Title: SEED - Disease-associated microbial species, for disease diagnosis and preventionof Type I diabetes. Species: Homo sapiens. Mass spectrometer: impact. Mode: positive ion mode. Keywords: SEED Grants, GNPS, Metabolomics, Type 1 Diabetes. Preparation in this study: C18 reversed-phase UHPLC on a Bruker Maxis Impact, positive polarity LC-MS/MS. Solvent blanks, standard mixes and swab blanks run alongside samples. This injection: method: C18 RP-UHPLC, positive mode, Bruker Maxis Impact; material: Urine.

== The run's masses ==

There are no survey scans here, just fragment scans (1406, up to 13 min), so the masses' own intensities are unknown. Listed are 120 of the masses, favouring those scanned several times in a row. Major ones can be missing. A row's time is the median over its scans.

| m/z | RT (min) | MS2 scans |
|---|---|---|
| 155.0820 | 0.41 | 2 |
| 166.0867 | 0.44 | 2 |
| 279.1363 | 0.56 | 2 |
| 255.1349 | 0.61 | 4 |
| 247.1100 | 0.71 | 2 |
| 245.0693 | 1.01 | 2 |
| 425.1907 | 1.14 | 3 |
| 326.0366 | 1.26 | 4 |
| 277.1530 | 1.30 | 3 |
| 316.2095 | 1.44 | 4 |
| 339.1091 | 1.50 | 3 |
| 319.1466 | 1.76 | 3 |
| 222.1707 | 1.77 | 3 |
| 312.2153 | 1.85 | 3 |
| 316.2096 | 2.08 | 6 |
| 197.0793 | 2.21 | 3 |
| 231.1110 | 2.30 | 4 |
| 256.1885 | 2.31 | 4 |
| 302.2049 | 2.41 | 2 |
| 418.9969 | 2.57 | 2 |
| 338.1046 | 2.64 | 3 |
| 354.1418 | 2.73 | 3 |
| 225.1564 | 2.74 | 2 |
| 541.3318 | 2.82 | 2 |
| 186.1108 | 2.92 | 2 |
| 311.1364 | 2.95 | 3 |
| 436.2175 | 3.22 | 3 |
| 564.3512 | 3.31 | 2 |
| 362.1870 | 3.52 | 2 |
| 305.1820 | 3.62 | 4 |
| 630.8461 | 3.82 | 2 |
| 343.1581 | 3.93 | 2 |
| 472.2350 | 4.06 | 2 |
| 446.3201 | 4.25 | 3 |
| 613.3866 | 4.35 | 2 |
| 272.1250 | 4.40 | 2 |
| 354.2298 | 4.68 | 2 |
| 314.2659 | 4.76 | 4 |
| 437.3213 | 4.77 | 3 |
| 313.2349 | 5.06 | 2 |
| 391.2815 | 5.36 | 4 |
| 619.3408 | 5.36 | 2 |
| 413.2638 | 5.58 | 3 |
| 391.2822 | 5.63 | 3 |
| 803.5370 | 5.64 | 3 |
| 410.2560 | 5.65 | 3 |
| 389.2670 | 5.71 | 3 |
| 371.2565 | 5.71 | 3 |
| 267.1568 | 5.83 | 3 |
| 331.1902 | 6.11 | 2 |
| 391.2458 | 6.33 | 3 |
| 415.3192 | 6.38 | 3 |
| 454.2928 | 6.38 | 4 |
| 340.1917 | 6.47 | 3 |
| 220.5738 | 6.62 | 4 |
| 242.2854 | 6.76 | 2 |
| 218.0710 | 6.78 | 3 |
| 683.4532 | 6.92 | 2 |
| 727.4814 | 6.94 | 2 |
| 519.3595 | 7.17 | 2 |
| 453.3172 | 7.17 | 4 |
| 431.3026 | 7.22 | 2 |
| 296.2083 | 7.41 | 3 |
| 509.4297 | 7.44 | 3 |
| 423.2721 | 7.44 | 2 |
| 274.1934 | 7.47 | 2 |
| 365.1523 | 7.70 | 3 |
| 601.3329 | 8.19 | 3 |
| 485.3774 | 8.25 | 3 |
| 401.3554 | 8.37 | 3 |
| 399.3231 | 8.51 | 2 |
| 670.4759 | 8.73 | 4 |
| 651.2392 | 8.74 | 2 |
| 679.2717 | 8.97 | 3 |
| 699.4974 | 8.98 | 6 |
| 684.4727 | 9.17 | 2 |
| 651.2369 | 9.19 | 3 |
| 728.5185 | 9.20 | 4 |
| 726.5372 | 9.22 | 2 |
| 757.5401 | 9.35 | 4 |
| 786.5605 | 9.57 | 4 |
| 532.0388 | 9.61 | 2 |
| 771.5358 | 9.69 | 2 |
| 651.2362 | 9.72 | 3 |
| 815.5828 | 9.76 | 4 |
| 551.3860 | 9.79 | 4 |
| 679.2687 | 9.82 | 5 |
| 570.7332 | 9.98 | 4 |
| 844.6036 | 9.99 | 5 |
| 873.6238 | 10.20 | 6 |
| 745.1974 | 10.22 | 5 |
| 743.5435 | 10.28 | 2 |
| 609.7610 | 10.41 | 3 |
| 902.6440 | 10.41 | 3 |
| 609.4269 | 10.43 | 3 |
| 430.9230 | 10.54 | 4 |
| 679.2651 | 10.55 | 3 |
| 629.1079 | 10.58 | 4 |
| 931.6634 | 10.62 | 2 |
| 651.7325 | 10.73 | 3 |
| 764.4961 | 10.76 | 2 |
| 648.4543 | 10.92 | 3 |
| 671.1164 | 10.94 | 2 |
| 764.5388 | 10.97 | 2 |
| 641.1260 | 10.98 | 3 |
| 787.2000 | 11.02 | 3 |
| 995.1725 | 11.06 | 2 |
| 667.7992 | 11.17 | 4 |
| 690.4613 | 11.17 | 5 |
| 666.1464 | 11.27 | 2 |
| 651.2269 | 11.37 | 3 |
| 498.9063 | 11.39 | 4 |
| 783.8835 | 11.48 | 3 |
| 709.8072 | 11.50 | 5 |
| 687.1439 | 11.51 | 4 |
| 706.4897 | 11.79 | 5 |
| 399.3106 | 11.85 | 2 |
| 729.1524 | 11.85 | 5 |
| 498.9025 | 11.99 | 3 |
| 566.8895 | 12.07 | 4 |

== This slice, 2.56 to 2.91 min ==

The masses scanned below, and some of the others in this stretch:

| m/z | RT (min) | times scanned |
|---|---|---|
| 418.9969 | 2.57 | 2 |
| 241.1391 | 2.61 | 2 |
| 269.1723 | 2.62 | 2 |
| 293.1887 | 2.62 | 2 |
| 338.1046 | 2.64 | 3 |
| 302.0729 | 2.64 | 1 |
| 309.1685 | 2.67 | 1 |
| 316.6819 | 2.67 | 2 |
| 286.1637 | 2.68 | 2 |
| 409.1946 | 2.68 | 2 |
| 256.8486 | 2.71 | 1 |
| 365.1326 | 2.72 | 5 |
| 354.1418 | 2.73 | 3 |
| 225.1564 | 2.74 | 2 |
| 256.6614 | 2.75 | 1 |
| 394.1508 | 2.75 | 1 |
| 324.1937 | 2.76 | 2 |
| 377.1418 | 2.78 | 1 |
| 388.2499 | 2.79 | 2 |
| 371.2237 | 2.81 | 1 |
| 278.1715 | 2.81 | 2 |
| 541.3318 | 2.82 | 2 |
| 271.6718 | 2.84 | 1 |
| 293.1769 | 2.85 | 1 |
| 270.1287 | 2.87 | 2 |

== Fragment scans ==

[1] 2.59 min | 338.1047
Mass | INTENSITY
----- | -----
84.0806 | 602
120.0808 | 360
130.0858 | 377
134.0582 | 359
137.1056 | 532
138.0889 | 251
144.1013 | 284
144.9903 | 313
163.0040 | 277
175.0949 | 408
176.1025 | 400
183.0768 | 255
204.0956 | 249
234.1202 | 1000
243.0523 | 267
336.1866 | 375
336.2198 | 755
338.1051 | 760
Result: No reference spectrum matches. No confident formula. Low-mass fragments fit 84.0806 C5H10N+. Possible markers: 84.0806 (lysine or pipecolate immonium).

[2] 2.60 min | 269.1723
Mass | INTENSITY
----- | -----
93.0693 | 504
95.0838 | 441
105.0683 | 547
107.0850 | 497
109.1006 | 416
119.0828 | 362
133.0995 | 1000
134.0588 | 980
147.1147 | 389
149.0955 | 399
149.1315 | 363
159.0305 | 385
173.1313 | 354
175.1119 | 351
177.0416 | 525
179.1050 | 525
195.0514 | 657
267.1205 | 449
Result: Likely formula C15H24O4 ([M+H]+, ion C15H25O4+).
Assigned peaks: 93.0693: C7H9+ | 95.0838: C7H11+ | 105.0683: C8H9+ | 107.0850: C8H11+ | 109.1006: C8H13+ | 133.0995: C10H13+ | 147.1147: C11H15+ | 149.0955: C10H13O+ | 149.1315: C11H17+ | 173.1313: C13H17+ | 175.1119: C12H15O+ | 179.1050: C11H15O2+ (loss of C4H10O2)

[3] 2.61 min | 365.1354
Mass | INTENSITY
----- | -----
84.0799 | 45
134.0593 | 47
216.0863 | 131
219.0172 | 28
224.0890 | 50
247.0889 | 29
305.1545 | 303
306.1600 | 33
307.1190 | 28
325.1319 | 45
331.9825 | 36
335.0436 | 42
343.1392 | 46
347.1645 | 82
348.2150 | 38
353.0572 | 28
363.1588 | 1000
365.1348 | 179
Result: Ion formula probably C20H22NaO5+. Another ion of the same compound would help confirm this. Some main peaks are unassigned, so the spectrum may be mixed.

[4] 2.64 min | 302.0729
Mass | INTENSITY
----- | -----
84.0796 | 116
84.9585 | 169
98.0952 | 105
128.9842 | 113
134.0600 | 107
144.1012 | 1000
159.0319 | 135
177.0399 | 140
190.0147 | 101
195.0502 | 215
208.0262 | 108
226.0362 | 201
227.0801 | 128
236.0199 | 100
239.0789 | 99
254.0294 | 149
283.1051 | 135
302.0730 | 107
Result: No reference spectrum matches. No confident formula. Low-mass fragments fit 98.0952 C6H12N+, 84.0796 C5H10N+.

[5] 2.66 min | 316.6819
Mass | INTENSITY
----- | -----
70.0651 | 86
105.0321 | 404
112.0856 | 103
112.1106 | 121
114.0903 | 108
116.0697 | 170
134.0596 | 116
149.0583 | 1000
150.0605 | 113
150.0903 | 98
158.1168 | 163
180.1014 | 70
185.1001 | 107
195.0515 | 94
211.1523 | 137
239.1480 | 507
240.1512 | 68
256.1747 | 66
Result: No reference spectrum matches. No confident formula. Low-mass fragments fit 116.0697 C5H10NO2+, 112.1106 C7H14N+, 70.0651 C4H8N+.

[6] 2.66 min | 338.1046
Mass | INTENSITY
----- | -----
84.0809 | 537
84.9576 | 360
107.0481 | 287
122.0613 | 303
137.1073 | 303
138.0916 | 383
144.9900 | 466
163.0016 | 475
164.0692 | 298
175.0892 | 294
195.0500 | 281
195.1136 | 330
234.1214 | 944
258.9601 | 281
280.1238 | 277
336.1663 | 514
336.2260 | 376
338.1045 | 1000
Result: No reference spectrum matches. No confident formula. Low-mass fragments fit 84.0809 C5H10N+. Possible markers: 84.0809 (lysine or pipecolate immonium).

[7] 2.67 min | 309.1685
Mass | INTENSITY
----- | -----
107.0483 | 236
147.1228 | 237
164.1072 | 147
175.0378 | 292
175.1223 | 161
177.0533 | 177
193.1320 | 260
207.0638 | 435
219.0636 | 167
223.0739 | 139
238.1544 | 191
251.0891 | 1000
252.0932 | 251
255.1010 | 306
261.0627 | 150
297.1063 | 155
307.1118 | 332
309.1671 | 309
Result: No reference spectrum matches. No confident formula. Low-mass fragments fit 147.1228 C5H15N4O+.

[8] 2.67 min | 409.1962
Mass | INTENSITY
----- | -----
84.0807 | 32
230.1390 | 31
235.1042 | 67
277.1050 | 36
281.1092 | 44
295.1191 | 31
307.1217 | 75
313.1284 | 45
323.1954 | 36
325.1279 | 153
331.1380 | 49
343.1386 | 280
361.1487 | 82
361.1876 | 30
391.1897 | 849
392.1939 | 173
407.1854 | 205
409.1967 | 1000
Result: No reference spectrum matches. Tentative formulas, best first: C20H29N2O7+, score 0.10. Losses from the precursor: H2O to 391.1897.

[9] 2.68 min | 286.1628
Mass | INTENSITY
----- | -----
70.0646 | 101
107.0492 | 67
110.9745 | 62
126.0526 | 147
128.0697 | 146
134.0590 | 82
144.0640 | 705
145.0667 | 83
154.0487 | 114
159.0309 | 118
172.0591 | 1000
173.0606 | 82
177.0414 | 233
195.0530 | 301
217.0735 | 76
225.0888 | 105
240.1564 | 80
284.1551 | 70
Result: Likely formula C14H23NO5 ([M+H]+, ion C14H24NO5+). A better scan would help confirm this.
Assigned peaks: 70.0646: C4H8N+ | 107.0492: C7H7O+ | 128.0697: C6H10NO2+ | 134.0590: C8H8NO+ | 144.0640: C6H10NO3+ | 154.0487: C7H8NO3+ | 172.0591: C7H10NO4+ | 240.1564: C13H22NO3+ (loss of CH2O2)

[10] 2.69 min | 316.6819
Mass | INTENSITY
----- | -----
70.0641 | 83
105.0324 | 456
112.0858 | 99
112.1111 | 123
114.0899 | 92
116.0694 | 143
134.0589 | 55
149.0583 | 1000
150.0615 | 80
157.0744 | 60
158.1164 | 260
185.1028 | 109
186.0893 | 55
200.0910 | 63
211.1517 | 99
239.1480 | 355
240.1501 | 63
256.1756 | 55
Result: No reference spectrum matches. No confident formula. Low-mass fragments fit 116.0694 C5H10NO2+, 112.1111 C7H14N+, 70.0641 C4H8N+.

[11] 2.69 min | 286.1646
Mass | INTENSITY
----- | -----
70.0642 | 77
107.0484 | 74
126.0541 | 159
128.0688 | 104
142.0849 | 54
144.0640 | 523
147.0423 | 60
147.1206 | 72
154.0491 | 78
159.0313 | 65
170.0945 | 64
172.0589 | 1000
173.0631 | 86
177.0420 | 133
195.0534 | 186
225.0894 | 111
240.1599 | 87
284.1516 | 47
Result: Likely formula C14H23NO5 ([M+H]+, ion C14H24NO5+). A better scan would help confirm this.
Assigned peaks: 70.0642: C4H8N+ | 107.0484: C7H7O+ | 126.0541: C6H8NO2+ | 128.0688: C6H10NO2+ | 142.0849: C7H12NO2+ | 144.0640: C6H10NO3+ | 147.0423: C9H7O2+ | 154.0491: C7H8NO3+ | 170.0945: C12H12N+ | 172.0589: C7H10NO4+ | 240.1599: C13H22NO3+ (loss of CH2O2)

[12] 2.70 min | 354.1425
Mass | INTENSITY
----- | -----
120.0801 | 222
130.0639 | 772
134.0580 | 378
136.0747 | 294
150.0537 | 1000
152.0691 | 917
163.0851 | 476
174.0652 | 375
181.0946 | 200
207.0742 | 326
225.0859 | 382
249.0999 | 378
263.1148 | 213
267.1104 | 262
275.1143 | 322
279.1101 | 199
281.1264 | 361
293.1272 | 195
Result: Likely formula C19H19N3O4 ([M+H]+, ion C19H20N3O4+).
Possible structures for C19H19N3O4 [M+H]+ (probability): Cc1ncc(CO)c(C2NC(C(=O)O)Cc3c2[nH]c2ccccc32)c1O, p=0.46 | Cc1ncc(CO)c(C=NC(Cc2c[nH]c3ccccc23)C(=O)O)c1O, p=0.09 | O=C(O)C1=CC(=CC=NC(Cc2c[nH]c3ccccc23)C(=O)O)CCN1, p=0.03 | something else, p=0.42
Assigned peaks: 120.0801: C8H10N+ | 130.0639: C9H8N+ | 134.0580: C8H8NO+ | 136.0747: C8H10NO+ | 150.0537: C8H8NO2+ | 152.0691: C8H10NO2+ | 163.0851: C9H11N2O+ | 174.0652: C9H8N3O+ | 181.0946: C9H13N2O2+ | 207.0742: C10H11N2O3+ | 225.0859: C10H13N2O4+ | 249.0999: C16H13N2O+ | 267.1104: C16H15N2O2+ (loss of C3H5NO2) | 279.1101: C17H15N2O2+ (loss of C2H5NO2) | 281.1264: C17H17N2O2+ (loss of C2H3NO2) | 293.1272: C18H17N2O2+ (loss of CH3NO2)

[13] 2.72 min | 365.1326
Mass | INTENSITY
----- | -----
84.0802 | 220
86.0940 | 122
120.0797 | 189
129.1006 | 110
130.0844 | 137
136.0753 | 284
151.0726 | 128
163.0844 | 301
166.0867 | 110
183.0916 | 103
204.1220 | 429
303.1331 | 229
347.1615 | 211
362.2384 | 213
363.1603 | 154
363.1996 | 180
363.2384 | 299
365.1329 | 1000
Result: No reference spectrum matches. No confident formula. Low-mass fragments fit 84.0802 C5H10N+. Possible markers: 84.0802 (lysine or pipecolate immonium).

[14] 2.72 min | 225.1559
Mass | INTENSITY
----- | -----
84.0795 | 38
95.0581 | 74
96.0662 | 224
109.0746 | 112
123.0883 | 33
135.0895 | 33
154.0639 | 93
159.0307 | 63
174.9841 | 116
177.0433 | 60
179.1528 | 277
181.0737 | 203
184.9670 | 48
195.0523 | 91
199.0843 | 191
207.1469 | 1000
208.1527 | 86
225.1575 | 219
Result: Likely formula C12H20N2O2 ([M+H]+, ion C12H21N2O2+). A better scan would help confirm this.
Assigned peaks: 109.0746: C6H9N2+ | 179.1528: C11H19N2+ (loss of CH2O2) | 207.1469: C12H19N2O+ (loss of H2O) | 225.1575: C12H21N2O2+ (precursor)

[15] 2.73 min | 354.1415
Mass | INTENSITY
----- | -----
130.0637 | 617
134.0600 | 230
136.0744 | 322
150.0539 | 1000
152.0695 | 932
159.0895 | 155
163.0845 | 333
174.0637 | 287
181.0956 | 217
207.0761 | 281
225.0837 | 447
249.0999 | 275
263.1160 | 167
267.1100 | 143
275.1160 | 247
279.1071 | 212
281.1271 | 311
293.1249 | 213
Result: Likely formula C19H19N3O4 ([M+H]+, ion C19H20N3O4+).
Possible structures for C19H19N3O4 [M+H]+ (probability): Cc1ncc(CO)c(C2NC(C(=O)O)Cc3c2[nH]c2ccccc32)c1O, p=0.46 | Cc1ncc(CO)c(C=NC(Cc2c[nH]c3ccccc23)C(=O)O)c1O, p=0.09 | O=C(O)C1=CC(=CC=NC(Cc2c[nH]c3ccccc23)C(=O)O)CCN1, p=0.03 | something else, p=0.42
Assigned peaks: 130.0637: C9H8N+ | 134.0600: C8H8NO+ | 136.0744: C8H10NO+ | 150.0539: C8H8NO2+ | 152.0695: C8H10NO2+ | 159.0895: C10H11N2+ | 163.0845: C9H11N2O+ | 181.0956: C9H13N2O2+ | 207.0761: C10H11N2O3+ | 225.0837: C10H13N2O4+ | 249.0999: C16H13N2O+ | 263.1160: C17H15N2O+ (loss of C2H5NO3) | 267.1100: C16H15N2O2+ (loss of C3H5NO2) | 275.1160: C18H15N2O+ (loss of CH5NO3) | 281.1271: C17H17N2O2+ (loss of C2H3NO2) | 293.1249: C18H17N2O2+ (loss of CH3NO2)

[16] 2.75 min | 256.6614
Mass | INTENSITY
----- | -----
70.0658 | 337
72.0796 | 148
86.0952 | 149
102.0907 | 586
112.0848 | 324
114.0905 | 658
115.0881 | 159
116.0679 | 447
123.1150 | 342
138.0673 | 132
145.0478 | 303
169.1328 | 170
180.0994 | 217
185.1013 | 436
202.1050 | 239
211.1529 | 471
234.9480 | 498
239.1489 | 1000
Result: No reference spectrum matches. No confident formula.

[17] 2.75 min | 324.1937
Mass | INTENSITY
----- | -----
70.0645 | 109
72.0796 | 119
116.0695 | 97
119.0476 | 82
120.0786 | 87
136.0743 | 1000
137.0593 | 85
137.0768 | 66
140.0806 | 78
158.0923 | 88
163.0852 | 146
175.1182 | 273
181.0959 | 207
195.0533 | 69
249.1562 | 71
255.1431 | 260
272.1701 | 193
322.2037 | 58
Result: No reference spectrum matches. No confident formula. Low-mass fragments fit 116.0695 C5H10NO2+, 72.0796 C4H10N+, 70.0645 C4H8N+.

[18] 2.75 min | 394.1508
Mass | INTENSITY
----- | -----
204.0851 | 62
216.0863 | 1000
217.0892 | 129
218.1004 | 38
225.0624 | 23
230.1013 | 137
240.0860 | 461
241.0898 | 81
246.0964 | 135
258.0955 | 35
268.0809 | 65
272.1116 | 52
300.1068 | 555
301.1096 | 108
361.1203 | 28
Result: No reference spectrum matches. Tentative formulas, best first: C16H28NO8S+, score 0.33; C19H24NO8+, score 0.11.

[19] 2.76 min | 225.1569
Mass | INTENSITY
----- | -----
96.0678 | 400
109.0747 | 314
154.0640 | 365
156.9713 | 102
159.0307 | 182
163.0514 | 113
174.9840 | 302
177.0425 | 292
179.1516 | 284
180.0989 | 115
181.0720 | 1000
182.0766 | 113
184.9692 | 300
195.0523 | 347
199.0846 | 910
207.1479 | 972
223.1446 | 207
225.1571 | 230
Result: Ion formula C12H21N2O2+; adduct and structure open. A better scan would help confirm this. Some main peaks are unassigned, so the spectrum may be mixed.

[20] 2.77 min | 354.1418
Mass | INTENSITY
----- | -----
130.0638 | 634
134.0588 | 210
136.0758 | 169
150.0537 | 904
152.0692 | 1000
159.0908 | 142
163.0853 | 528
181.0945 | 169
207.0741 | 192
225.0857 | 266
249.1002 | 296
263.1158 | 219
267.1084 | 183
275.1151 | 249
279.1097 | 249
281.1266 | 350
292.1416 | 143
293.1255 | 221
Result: Likely formula C19H19N3O4 ([M+H]+, ion C19H20N3O4+).
Possible structures for C19H19N3O4 [M+H]+ (probability): Cc1ncc(CO)c(C2NC(C(=O)O)Cc3c2[nH]c2ccccc32)c1O, p=0.46 | Cc1ncc(CO)c(C=NC(Cc2c[nH]c3ccccc23)C(=O)O)c1O, p=0.09 | O=C(O)C1=CC(=CC=NC(Cc2c[nH]c3ccccc23)C(=O)O)CCN1, p=0.03 | something else, p=0.42
Assigned peaks: 130.0638: C9H8N+ | 134.0588: C8H8NO+ | 136.0758: C8H10NO+ | 150.0537: C8H8NO2+ | 152.0692: C8H10NO2+ | 159.0908: C10H11N2+ | 163.0853: C9H11N2O+ | 181.0945: C9H13N2O2+ | 207.0741: C10H11N2O3+ | 225.0857: C10H13N2O4+ | 249.1002: C16H13N2O+ | 263.1158: C17H15N2O+ (loss of C2H5NO3) | 275.1151: C18H15N2O+ (loss of CH5NO3) | 279.1097: C17H15N2O2+ (loss of C2H5NO2) | 281.1266: C17H17N2O2+ (loss of C2H3NO2) | 292.1416: C18H18N3O+ (loss of CH2O3) | 293.1255: C18H17N2O2+ (loss of CH3NO2)

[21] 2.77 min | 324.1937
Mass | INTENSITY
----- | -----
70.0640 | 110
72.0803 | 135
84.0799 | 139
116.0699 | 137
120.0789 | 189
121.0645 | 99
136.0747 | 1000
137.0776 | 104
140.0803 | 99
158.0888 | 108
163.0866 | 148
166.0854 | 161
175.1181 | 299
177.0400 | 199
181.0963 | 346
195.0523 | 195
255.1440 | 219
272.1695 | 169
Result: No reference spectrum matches. No confident formula. Low-mass fragments fit 116.0699 C5H10NO2+, 84.0799 C5H10N+, 72.0803 C4H10N+, 70.0640 C4H8N+.

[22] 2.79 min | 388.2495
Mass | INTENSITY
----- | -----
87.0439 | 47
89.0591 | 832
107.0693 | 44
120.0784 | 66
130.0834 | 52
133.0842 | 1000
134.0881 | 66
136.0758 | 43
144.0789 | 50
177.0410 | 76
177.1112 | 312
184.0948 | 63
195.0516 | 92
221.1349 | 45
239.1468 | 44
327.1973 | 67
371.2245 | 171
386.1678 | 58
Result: Likely Octaethylene glycol, OCCOCCOCCOCCOCCOCCOCCOCCO (C16H34O9, [M+NH4]+).
Possible structures for C16H34O9 [M+NH4]+ (probability): Octaethylene glycol, OCCOCCOCCOCCOCCOCCOCCOCCO, p=0.83 | something else, p=0.17
Assigned peaks: 87.0439: C4H7O2+ | 89.0591: C4H9O2+ from *CCOCCO | 107.0693: C4H11O3+ from *OCCOCCO | 133.0842: C6H13O3+ from *CCOCCOCCO | 177.1112: C8H17O4+ from *CCOCCOCCOCCO | 184.0948: C9H14NO3+ | 239.1468: C10H23O6+ from *OCCOCCOCCOCCOCCO | 327.1973: C14H31O8+ from *OCCOCCOCCOCCOCCOCCOCCO | 371.2245: C16H35O9+ (loss of NH3)

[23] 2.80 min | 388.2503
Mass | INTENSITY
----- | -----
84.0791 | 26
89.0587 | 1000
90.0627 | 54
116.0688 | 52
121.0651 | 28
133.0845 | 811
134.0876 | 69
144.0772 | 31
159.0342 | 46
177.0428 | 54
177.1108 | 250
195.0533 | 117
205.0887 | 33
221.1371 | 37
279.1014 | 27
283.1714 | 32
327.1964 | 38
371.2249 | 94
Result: Likely Octaethylene glycol, OCCOCCOCCOCCOCCOCCOCCOCCO (C16H34O9, [M+NH4]+).
Possible structures for C16H34O9 [M+NH4]+ (probability): Octaethylene glycol, OCCOCCOCCOCCOCCOCCOCCOCCO, p=0.85 | something else, p=0.15
Assigned peaks: 89.0587: C4H9O2+ from *CCOCCO | 133.0845: C6H13O3+ from *CCOCCOCCO | 177.1108: C8H17O4+ from *CCOCCOCCOCCO | 371.2249: C16H35O9+ (loss of NH3)

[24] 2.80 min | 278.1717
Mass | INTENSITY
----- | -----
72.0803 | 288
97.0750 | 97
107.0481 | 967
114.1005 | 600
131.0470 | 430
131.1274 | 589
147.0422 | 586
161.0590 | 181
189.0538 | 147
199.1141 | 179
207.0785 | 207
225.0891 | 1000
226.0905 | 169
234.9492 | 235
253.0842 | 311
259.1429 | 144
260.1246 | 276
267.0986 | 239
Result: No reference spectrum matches. No confident formula. Low-mass fragments fit 131.1274 C5H15N4+, 114.1005 C5H12N3+, 72.0803 C4H10N+.

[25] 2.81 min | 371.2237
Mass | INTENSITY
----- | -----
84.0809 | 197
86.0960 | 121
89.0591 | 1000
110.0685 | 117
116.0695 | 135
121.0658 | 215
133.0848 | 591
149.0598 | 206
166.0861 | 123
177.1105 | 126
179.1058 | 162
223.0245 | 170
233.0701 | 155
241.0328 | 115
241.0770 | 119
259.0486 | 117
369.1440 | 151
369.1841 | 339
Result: Comes out with scan 22, and together they fit one molecule, C16H34O9, as [M+NH4]+ there and [M+H]+ here. Going by this scan only: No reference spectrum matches. No confident formula. Low-mass fragments fit 116.0695 C5H10NO2+, 89.0591 C4H9O2+, 86.0960 C5H12N+, 84.0809 C5H10N+. Possible markers: 89.0591 (polyethylene glycol unit), 84.0809 (lysine or pipecolate immonium).

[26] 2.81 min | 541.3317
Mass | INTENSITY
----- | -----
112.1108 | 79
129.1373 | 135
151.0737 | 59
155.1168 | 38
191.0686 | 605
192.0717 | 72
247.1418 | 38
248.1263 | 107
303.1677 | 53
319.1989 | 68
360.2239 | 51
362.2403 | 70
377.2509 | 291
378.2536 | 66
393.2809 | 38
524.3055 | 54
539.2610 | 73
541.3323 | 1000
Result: Likely formula C30H44N4O5 ([M+H]+, ion C30H45N4O5+).
Assigned peaks: 112.1108: C7H14N+ | 129.1373: C7H17N2+ | 151.0737: C9H11O2+ | 155.1168: C8H15N2O+ | 191.0686: C11H11O3+ | 360.2239: C20H30N3O3+ | 362.2403: C20H32N3O3+ | 377.2509: C20H33N4O3+ | 524.3055: C30H42N3O5+ (loss of NH3) | 541.3323: C30H45N4O5+ (precursor)

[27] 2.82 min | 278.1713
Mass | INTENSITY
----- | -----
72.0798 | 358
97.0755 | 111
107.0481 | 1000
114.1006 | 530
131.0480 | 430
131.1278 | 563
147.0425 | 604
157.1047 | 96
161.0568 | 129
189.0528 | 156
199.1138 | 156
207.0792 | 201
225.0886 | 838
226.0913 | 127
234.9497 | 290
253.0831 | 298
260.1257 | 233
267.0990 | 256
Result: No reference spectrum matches. No confident formula. Low-mass fragments fit 131.1278 C5H15N4+, 114.1006 C5H12N3+, 72.0798 C4H10N+.

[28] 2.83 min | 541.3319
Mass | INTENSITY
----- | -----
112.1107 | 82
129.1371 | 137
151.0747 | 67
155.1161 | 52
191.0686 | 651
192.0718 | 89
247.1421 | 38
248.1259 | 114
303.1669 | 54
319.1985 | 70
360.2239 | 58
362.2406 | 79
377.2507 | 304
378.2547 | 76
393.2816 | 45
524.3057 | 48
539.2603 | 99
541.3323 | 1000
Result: Likely formula C30H44N4O5 ([M+H]+, ion C30H45N4O5+).
Assigned peaks: 112.1107: C7H14N+ | 129.1371: C7H17N2+ | 151.0747: C9H11O2+ | 155.1161: C8H15N2O+ | 191.0686: C11H11O3+ | 360.2239: C20H30N3O3+ | 362.2406: C20H32N3O3+ | 524.3057: C30H42N3O5+ (loss of NH3) | 541.3323: C30H45N4O5+ (precursor)

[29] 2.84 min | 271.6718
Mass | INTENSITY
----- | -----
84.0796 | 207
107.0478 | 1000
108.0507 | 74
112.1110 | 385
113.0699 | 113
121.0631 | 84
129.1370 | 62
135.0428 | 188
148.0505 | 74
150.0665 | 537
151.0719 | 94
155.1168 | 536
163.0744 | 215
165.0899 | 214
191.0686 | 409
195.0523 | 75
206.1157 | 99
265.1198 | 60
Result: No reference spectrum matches. No confident formula.

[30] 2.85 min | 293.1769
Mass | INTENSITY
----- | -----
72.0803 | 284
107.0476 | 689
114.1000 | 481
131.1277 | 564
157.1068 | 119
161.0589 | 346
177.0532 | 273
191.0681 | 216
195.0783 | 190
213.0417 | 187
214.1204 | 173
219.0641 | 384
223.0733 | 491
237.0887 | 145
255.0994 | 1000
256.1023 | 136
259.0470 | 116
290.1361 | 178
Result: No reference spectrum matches. No confident formula. Low-mass fragments fit 131.1277 C5H15N4+, 72.0803 C4H10N+.

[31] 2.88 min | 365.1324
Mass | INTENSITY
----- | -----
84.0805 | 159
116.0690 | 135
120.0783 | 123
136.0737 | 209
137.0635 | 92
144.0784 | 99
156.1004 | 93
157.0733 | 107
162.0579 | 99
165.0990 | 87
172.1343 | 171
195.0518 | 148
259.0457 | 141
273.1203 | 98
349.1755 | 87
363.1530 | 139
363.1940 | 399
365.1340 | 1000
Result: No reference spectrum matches. No confident formula. Low-mass fragments fit 116.0690 C5H10NO2+, 84.0805 C5H10N+. Possible markers: 84.0805 (lysine or pipecolate immonium).

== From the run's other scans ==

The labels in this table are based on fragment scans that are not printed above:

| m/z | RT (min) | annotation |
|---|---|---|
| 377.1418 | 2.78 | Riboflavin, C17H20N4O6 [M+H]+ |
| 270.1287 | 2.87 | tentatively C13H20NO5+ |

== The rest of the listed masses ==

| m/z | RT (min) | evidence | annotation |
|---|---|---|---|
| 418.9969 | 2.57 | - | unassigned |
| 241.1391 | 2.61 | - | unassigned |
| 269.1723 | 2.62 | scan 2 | probably C15H24O4 [M+H]+ |
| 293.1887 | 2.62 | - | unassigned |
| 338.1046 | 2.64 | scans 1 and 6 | unassigned |
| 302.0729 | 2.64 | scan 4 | unassigned |
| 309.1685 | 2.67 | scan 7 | unassigned |
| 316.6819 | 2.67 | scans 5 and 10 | unassigned |
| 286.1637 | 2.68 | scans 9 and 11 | probably C14H23NO5 [M+H]+ |
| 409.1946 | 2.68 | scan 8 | unassigned |
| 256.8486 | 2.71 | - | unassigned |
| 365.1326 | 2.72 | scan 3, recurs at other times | tentatively C20H22NaO5+ (the spectrum may be mixed) (perhaps background, or a peak's tail) |
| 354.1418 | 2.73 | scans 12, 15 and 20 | probably C19H19N3O4 [M+H]+ |
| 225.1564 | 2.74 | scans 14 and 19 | probably C12H20N2O2 [M+H]+ |
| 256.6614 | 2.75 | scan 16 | unassigned |
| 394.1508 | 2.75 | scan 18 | unassigned |
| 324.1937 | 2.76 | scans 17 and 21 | unassigned |
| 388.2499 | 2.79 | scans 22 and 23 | likely Octaethylene glycol, C16H34O9 [M+NH4]+, usually a lab contaminant |
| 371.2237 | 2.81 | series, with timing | probably [M+H]+ of the molecule that gives 388.2499 (likely Octaethylene glycol), usually a lab contaminant |
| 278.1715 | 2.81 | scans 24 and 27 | unassigned |
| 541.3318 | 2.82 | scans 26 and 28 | probably C30H44N4O5 [M+H]+ |
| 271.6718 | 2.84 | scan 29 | unassigned |
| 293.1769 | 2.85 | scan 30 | unassigned |

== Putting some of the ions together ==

- At 2.79 min, 2 masses probably come from one molecule, likely Octaethylene glycol (C16H34O9), usually a lab contaminant: 388.2499 [M+NH4]+ and 371.2237 [M+H]+.